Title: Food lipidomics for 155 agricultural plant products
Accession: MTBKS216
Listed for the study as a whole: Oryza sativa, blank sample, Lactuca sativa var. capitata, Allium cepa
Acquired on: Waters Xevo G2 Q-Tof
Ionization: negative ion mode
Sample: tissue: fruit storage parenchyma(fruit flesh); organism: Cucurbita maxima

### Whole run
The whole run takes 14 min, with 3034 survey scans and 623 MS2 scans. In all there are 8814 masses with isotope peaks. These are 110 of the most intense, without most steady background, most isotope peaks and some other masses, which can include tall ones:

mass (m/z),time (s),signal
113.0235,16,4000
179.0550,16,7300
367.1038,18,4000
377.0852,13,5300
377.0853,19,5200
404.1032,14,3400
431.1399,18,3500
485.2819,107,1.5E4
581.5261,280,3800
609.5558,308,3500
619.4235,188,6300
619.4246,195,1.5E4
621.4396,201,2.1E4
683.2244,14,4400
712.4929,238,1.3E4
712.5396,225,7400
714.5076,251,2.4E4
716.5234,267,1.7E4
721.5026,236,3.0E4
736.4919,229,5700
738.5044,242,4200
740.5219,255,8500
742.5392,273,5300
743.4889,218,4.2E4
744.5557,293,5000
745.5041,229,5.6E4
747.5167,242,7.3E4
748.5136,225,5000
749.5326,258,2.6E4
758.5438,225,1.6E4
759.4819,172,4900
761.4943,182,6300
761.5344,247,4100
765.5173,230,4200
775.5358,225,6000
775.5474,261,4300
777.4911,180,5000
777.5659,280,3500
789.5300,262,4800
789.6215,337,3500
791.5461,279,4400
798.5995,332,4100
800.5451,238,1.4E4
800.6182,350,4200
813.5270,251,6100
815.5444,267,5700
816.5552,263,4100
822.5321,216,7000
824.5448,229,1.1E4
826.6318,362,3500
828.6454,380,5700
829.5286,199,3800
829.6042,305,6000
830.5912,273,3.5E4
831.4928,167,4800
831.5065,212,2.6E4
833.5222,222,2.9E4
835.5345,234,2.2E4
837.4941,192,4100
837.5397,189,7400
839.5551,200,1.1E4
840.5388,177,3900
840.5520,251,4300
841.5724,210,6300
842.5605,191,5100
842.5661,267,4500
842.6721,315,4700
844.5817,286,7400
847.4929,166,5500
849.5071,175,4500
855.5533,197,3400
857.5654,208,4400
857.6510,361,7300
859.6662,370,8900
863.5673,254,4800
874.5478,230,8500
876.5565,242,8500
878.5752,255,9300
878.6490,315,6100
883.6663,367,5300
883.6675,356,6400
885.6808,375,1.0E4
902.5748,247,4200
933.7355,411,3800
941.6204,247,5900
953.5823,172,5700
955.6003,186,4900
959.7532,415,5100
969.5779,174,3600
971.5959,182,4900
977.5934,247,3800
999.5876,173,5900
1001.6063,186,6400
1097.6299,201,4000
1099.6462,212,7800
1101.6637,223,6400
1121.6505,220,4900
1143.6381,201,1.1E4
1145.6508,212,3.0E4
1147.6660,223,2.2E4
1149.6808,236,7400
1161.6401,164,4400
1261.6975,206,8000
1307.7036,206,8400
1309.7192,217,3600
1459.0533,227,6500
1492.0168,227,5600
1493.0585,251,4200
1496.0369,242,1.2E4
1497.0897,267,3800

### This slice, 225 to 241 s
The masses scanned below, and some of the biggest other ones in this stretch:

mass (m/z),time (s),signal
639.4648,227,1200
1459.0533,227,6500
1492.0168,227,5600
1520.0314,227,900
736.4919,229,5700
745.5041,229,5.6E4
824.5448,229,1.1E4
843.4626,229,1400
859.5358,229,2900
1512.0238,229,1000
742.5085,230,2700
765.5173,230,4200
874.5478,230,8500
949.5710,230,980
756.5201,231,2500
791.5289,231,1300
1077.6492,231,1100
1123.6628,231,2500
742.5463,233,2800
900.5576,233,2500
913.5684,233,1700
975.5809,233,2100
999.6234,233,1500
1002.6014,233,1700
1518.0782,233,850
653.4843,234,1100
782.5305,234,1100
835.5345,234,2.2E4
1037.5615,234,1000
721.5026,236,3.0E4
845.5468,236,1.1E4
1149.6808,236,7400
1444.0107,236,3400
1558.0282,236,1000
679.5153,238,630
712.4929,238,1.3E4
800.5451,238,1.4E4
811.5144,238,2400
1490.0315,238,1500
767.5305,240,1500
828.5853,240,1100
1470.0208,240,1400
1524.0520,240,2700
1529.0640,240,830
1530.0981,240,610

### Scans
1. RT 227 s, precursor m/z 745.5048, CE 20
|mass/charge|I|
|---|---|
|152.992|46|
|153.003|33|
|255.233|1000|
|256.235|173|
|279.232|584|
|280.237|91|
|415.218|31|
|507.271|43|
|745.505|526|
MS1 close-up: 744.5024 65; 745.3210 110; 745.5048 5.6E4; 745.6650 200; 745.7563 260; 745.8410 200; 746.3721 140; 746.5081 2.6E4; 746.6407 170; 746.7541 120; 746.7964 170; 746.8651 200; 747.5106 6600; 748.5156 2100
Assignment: Composition C40H74O10P-; not identified further.
Peak formulas, by exact mass: 745.505: C40H74O10P- (precursor) | 507.271: C24H44O9P- | 279.232: C18H31O2- | 255.233: C16H31O2-

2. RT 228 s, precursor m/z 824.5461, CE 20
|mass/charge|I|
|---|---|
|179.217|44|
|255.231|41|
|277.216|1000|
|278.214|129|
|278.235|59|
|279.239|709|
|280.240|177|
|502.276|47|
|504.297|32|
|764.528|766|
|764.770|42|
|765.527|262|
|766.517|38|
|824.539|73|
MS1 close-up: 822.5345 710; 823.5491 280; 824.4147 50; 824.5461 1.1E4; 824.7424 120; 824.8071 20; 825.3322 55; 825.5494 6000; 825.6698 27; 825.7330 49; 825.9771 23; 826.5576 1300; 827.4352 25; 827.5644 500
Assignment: Likely formula C44H78NO8P ([M+HCOO]-, ion C45H79NO10P-).

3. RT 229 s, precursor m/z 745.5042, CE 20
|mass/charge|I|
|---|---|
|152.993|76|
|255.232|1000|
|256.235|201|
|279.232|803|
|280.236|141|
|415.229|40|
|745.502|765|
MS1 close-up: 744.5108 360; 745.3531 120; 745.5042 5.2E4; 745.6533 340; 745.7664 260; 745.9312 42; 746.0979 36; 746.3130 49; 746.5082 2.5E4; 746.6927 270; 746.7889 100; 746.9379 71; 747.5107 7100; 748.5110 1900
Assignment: Composition C40H74O10P-; not identified further. Class: Glycerophospholipids.
Peak formulas, by exact mass: 745.502: C40H74O10P- (precursor) | 415.229: C21H36O6P- | 279.232: C18H31O2- | 255.232: C16H31O2-

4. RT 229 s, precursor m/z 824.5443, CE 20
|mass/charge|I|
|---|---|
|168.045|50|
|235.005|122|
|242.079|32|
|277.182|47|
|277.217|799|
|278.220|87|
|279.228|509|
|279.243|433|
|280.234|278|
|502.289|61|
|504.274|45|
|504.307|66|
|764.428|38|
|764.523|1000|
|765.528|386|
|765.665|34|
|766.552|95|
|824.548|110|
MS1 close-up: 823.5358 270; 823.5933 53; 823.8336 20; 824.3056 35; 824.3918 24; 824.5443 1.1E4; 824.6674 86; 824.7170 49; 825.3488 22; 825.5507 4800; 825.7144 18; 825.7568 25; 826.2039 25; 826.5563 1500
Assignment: Likely formula C44H78NO8P ([M+HCOO]-, ion C45H79NO10P-). Class: Glycerophospholipids.
Peak formulas, by exact mass: 824.548: C45H79NO10P- (precursor) | 764.523: C43H75NO8P- | 504.307: C25H47NO7P- | 504.274: C24H43NO8P- | 502.289: C25H45NO7P- | 277.217: C18H29O2- | 277.182: C17H25O3-

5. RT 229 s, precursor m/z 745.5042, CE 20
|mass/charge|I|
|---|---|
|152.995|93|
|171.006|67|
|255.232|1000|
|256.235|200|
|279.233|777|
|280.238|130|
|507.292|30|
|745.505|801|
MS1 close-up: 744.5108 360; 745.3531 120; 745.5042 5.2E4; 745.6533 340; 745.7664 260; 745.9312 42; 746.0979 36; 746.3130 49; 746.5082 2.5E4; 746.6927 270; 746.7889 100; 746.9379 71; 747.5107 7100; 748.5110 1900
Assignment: PG 16:0_18:2, C40H75O10P, [M-H]-; phosphatidylglycerol (or its isomer BMP) by its class-specific fragments.
Peak formulas, by exact mass: 745.505: C40H74O10P- (precursor) | 279.233: C18H31O2- | 255.232: C16H31O2- | 171.006: C3H8O6P- | 152.995: C3H6O5P-

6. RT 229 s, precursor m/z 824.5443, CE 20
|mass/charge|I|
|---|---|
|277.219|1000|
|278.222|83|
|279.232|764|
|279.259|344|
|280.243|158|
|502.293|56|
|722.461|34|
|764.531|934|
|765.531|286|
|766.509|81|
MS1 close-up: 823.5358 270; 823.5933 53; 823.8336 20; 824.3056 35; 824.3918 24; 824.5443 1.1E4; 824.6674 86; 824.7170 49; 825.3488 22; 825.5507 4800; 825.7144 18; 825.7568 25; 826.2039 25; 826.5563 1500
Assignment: Fragments are those of a phosphatidylcholine. Mass fits PC 18:2_18:3, C44H78NO8P, as [M+HCOO]-.
Peak formulas, by exact mass: 766.509: C42H73NO9P- | 502.293: C25H45NO7P- | 279.232: C18H31O2- | 277.219: C18H29O2-

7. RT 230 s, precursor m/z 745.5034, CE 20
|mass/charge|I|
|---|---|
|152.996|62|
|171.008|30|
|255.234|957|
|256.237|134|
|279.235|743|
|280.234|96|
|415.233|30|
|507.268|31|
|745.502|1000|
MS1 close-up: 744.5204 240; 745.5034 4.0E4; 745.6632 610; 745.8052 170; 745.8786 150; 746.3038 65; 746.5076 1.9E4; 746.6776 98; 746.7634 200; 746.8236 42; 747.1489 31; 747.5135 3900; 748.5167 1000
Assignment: PG 16:0_18:2, C40H75O10P, [M-H]-; phosphatidylglycerol (or its isomer BMP) by its class-specific fragments.
Peak formulas, by exact mass: 745.502: C40H74O10P- (precursor) | 279.235: C18H31O2- | 255.234: C16H31O2- | 152.996: C3H6O5P-

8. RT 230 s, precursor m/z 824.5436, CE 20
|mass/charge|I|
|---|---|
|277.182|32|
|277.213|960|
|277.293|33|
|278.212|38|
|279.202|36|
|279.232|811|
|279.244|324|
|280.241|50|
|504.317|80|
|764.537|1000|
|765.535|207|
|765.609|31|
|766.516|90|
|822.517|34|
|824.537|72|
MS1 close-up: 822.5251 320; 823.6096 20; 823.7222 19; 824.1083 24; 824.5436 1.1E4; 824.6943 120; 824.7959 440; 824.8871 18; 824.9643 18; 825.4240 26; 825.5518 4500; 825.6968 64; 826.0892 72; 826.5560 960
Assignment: Composition C45H79NO10P-; not identified further.

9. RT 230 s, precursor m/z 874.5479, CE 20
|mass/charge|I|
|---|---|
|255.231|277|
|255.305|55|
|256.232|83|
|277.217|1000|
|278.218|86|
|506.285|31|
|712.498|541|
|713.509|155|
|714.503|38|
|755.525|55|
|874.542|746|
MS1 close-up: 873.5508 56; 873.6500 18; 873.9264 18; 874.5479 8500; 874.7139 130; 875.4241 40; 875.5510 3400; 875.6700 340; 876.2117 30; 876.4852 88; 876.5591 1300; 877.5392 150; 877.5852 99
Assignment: Ion formula probably C43H79F3NO13-. Another ion of the same compound would help confirm this.
Peak formulas, by exact mass: 874.542: C43H79F3NO13- (precursor) | 255.305: C18H39- | 255.231: C16H31O2-

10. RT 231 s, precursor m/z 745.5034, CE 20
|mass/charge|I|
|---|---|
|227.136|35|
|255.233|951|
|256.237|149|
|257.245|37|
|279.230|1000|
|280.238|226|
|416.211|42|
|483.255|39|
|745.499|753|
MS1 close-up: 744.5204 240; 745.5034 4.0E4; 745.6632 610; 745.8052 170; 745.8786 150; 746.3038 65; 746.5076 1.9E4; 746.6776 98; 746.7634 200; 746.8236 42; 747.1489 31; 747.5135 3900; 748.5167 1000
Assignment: Composition C40H74O10P-; not identified further. Class: Glycerophospholipids.
Peak formulas, by exact mass: 745.499: C40H74O10P- (precursor) | 255.233: C16H31O2-

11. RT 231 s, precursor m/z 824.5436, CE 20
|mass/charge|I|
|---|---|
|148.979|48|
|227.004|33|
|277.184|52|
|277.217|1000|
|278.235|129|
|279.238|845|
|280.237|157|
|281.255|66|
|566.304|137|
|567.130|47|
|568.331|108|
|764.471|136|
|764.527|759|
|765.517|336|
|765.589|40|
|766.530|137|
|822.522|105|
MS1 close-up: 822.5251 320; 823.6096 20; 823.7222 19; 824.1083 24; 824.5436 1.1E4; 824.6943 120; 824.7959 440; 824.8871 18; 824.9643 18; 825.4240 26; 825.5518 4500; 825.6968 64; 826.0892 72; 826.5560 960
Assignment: Likely formula C44H78NO8P ([M+HCOO]-, ion C45H79NO10P-). Class: Glycerophospholipids.
Peak formulas, by exact mass: 764.527: C43H75NO8P- | 568.331: C26H51NO10P- | 278.235: C14H32NO4- | 277.217: C18H29O2-

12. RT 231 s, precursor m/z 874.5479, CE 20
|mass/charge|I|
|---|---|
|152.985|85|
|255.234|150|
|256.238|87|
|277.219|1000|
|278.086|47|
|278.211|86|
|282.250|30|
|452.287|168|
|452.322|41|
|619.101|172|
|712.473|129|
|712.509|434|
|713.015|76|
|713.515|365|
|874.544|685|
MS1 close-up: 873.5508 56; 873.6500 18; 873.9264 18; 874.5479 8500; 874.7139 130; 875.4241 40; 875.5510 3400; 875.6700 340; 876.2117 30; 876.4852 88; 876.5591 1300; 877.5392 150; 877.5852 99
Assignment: Ion formula probably C43H79F3NO13-. Another ion of the same compound would help confirm this.
Peak formulas, by exact mass: 874.544: C43H79F3NO13- (precursor) | 255.234: C16H31O2- | 152.985: C3H2FO6-

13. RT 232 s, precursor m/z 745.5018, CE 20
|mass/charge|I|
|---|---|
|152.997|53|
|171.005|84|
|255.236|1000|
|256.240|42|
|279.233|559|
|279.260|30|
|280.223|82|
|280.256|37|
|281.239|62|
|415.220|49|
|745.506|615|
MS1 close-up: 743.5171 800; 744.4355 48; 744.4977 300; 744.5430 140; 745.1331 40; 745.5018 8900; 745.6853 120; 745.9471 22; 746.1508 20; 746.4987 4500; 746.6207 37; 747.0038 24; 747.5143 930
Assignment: The fragments point to phosphatidylglycerol (or its isomer BMP): PG 16:0_18:2, C40H75O10P, [M-H]-.
Peak formulas, by exact mass: 745.506: C40H74O10P- (precursor) | 279.233: C18H31O2- | 255.236: C16H31O2- | 171.005: C3H8O6P- | 152.997: C3H6O5P-

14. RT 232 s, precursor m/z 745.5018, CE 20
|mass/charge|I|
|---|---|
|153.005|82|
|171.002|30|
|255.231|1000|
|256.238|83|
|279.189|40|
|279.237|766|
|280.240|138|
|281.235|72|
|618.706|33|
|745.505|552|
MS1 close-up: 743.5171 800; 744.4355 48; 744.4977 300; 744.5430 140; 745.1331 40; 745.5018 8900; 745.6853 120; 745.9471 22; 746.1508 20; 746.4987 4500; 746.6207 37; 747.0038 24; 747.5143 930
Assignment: Likely formula C40H75O10P ([M-H]-, ion C40H74O10P-).
Peak formulas, by exact mass: 745.505: C40H74O10P- (precursor) | 255.231: C16H31O2-

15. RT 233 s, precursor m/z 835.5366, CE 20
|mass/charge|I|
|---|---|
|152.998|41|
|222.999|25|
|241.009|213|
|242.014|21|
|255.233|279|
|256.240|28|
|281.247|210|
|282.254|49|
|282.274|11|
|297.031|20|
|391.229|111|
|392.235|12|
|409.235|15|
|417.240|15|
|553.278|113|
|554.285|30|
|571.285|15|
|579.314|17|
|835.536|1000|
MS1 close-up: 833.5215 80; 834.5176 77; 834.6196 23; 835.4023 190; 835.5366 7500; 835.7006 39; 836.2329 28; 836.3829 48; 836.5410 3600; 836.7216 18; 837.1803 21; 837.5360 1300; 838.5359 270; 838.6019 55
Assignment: PI 16:0_18:1, C43H81O13P, [M-H]-; phosphatidylinositol by its class-specific fragments.
Peak formulas, by exact mass: 835.536: C43H80O13P- (precursor) | 579.314: C24H52O13P- | 571.285: C25H48O12P- | 553.278: C25H46O11P- | 297.031: C16H10O4P- | 281.247: C18H33O2- | 255.233: C16H31O2- | 222.999: C6H8O7P-

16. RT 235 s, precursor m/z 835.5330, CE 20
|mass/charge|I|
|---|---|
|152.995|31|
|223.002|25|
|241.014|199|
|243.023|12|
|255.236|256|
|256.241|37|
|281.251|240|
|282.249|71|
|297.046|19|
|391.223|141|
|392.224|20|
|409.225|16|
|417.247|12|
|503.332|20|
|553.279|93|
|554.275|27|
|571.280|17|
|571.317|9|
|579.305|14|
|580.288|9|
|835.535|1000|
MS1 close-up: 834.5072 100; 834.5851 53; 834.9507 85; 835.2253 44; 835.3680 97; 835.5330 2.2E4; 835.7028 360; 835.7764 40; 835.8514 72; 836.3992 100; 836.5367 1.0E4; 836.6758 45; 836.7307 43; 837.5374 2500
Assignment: PI 16:0_18:1, C43H81O13P, [M-H]-; phosphatidylinositol by its class-specific fragments.
Peak formulas, by exact mass: 835.535: C43H80O13P- (precursor) | 553.279: C25H46O11P- | 503.332: C23H52O9P- | 409.225: C22H33O7- | 281.251: C18H33O2- | 255.236: C16H31O2- | 152.995: C3H6O5P-

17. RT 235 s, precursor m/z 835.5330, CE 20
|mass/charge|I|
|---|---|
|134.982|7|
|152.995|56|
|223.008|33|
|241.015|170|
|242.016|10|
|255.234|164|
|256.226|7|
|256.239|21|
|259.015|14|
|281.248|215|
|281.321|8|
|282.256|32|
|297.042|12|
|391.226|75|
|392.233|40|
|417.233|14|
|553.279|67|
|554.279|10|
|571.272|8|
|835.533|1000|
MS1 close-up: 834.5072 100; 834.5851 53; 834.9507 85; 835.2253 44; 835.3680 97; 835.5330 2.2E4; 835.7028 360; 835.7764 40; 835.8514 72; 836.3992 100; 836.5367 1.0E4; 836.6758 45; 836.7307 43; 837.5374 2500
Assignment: Lipid: PI 16:0_18:1 (C43H81O13P, [M-H]-).
Peak formulas, by exact mass: 835.533: C43H80O13P- (precursor) | 553.279: C25H46O11P- | 297.042: C16H9O6- | 281.248: C18H33O2- | 259.015: C13H8O4P- | 255.234: C16H31O2- | 223.008: C6H7O9- | 152.995: C3H6O5P-

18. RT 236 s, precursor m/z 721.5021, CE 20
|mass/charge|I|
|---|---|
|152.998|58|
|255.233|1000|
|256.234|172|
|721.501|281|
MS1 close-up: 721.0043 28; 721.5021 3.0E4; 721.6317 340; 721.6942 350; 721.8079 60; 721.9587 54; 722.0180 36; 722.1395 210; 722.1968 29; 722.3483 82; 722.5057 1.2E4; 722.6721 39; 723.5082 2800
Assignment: Level 3: PG 16:0_16:0 | C38H75O10P | [M-H]-.
Peak formulas, by exact mass: 721.501: C38H74O10P- (precursor) | 255.233: C16H31O2- | 152.998: C3H6O5P-

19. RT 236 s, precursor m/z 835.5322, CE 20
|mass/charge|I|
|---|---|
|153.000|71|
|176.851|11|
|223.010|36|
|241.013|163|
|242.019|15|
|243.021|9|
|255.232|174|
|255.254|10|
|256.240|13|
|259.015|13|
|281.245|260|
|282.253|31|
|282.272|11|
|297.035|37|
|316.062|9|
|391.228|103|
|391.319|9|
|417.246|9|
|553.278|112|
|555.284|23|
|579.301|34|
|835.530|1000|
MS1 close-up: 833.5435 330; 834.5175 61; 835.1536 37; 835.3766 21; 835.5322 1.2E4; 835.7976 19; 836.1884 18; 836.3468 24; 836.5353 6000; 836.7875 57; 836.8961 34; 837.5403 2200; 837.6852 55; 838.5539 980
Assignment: PI 16:0_18:1, C43H81O13P, [M-H]-; phosphatidylinositol by its class-specific fragments.
Peak formulas, by exact mass: 835.530: C43H80O13P- (precursor) | 553.278: C25H46O11P- | 259.015: C13H8O4P- | 255.232: C16H31O2- | 223.010: C6H7O9-

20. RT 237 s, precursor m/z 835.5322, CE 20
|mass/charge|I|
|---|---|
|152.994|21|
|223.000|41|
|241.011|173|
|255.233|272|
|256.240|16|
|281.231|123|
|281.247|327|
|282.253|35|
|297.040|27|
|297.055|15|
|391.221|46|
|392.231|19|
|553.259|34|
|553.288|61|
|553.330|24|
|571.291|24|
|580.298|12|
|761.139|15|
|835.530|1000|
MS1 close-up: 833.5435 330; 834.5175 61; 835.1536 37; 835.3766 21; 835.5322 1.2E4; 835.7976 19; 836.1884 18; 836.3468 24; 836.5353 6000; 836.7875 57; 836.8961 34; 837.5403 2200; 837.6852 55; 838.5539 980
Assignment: PI 16:0_18:1, C43H81O13P, [M-H]-; phosphatidylinositol by its class-specific fragments.
Peak formulas, by exact mass: 835.530: C43H80O13P- (precursor) | 571.291: C25H48O12P- | 281.247: C18H33O2- | 255.233: C16H31O2- | 241.011: C6H10O8P- | 223.000: C6H8O7P- | 152.994: C3H6O5P-

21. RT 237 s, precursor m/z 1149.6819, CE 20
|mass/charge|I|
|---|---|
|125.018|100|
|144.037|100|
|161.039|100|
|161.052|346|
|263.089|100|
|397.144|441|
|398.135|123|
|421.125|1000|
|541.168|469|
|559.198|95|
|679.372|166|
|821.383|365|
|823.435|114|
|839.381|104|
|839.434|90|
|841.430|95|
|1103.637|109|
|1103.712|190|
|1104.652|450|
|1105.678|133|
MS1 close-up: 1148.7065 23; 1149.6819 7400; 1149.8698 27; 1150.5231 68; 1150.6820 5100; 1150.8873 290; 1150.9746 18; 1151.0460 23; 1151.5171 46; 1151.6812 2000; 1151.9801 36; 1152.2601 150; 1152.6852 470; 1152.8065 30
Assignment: Precursor loses CH3NO to 1104.652, C2H6O to 1103.637.

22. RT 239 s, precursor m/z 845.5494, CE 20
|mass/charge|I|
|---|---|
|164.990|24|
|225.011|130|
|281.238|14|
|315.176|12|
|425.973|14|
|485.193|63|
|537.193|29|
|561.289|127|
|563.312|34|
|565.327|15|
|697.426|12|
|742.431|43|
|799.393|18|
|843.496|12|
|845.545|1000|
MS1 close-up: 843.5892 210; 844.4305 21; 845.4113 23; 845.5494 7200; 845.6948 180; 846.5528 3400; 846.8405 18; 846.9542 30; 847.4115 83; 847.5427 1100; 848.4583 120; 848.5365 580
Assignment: sulfoquinovosyldiacylglycerol; SQDG 36:2; C45H82O12S; [M-H]-. Sum composition; the individual chains are not resolved.
Peak formulas, by exact mass: 845.545: C45H81O12S- (precursor) | 697.426: C34H65O12S- | 565.327: C27H49O12-

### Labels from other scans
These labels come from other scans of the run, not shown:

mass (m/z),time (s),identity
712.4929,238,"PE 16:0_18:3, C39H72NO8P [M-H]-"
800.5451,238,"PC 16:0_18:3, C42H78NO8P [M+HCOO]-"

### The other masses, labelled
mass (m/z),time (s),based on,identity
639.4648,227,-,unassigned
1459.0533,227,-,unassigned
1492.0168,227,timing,probably [2M-H]- of the molecule that gives 745.5041 (PG 16:0_18:2 or its isomer BMP)
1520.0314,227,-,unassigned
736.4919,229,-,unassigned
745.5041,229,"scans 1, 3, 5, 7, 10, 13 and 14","PG 16:0_18:2 or its isomer BMP, C40H75O10P [M-H]-"
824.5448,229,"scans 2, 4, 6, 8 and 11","PC 18:2_18:3, C44H78NO8P [M+HCOO]-"
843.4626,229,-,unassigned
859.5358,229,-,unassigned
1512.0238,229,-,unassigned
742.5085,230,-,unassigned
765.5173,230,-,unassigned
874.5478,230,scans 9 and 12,tentatively C43H79F3NO13-
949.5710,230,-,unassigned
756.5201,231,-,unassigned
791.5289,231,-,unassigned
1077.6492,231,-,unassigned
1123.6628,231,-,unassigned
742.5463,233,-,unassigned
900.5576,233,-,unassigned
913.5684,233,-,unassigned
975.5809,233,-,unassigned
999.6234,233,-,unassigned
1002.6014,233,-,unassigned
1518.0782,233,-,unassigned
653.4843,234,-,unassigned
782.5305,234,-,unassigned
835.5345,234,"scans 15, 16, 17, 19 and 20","PI 16:0_18:1, C43H81O13P [M-H]-"
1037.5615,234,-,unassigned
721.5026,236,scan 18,"PG 16:0_16:0 or its isomer BMP, C38H75O10P [M-H]-"
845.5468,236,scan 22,"SQDG 36:2, C45H82O12S [M-H]-"
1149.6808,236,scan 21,unassigned
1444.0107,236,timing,probably [2M-H]- of the molecule that gives 721.5026 (PG 16:0_16:0 or its isomer BMP)
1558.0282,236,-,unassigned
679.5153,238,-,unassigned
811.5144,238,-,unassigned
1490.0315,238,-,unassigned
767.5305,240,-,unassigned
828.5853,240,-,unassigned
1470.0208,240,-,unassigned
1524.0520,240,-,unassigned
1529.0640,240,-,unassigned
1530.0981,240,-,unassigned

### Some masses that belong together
- At 229 s, 2 masses probably come from one molecule, PG 16:0_18:2 or its isomer BMP (C40H75O10P): 745.5041 [M-H]- and 1492.0168 [2M-H]-.
- At 236 s, 2 masses probably come from one molecule, PG 16:0_16:0 or its isomer BMP (C38H75O10P): 721.5026 [M-H]- and 1444.0107 [2M-H]-.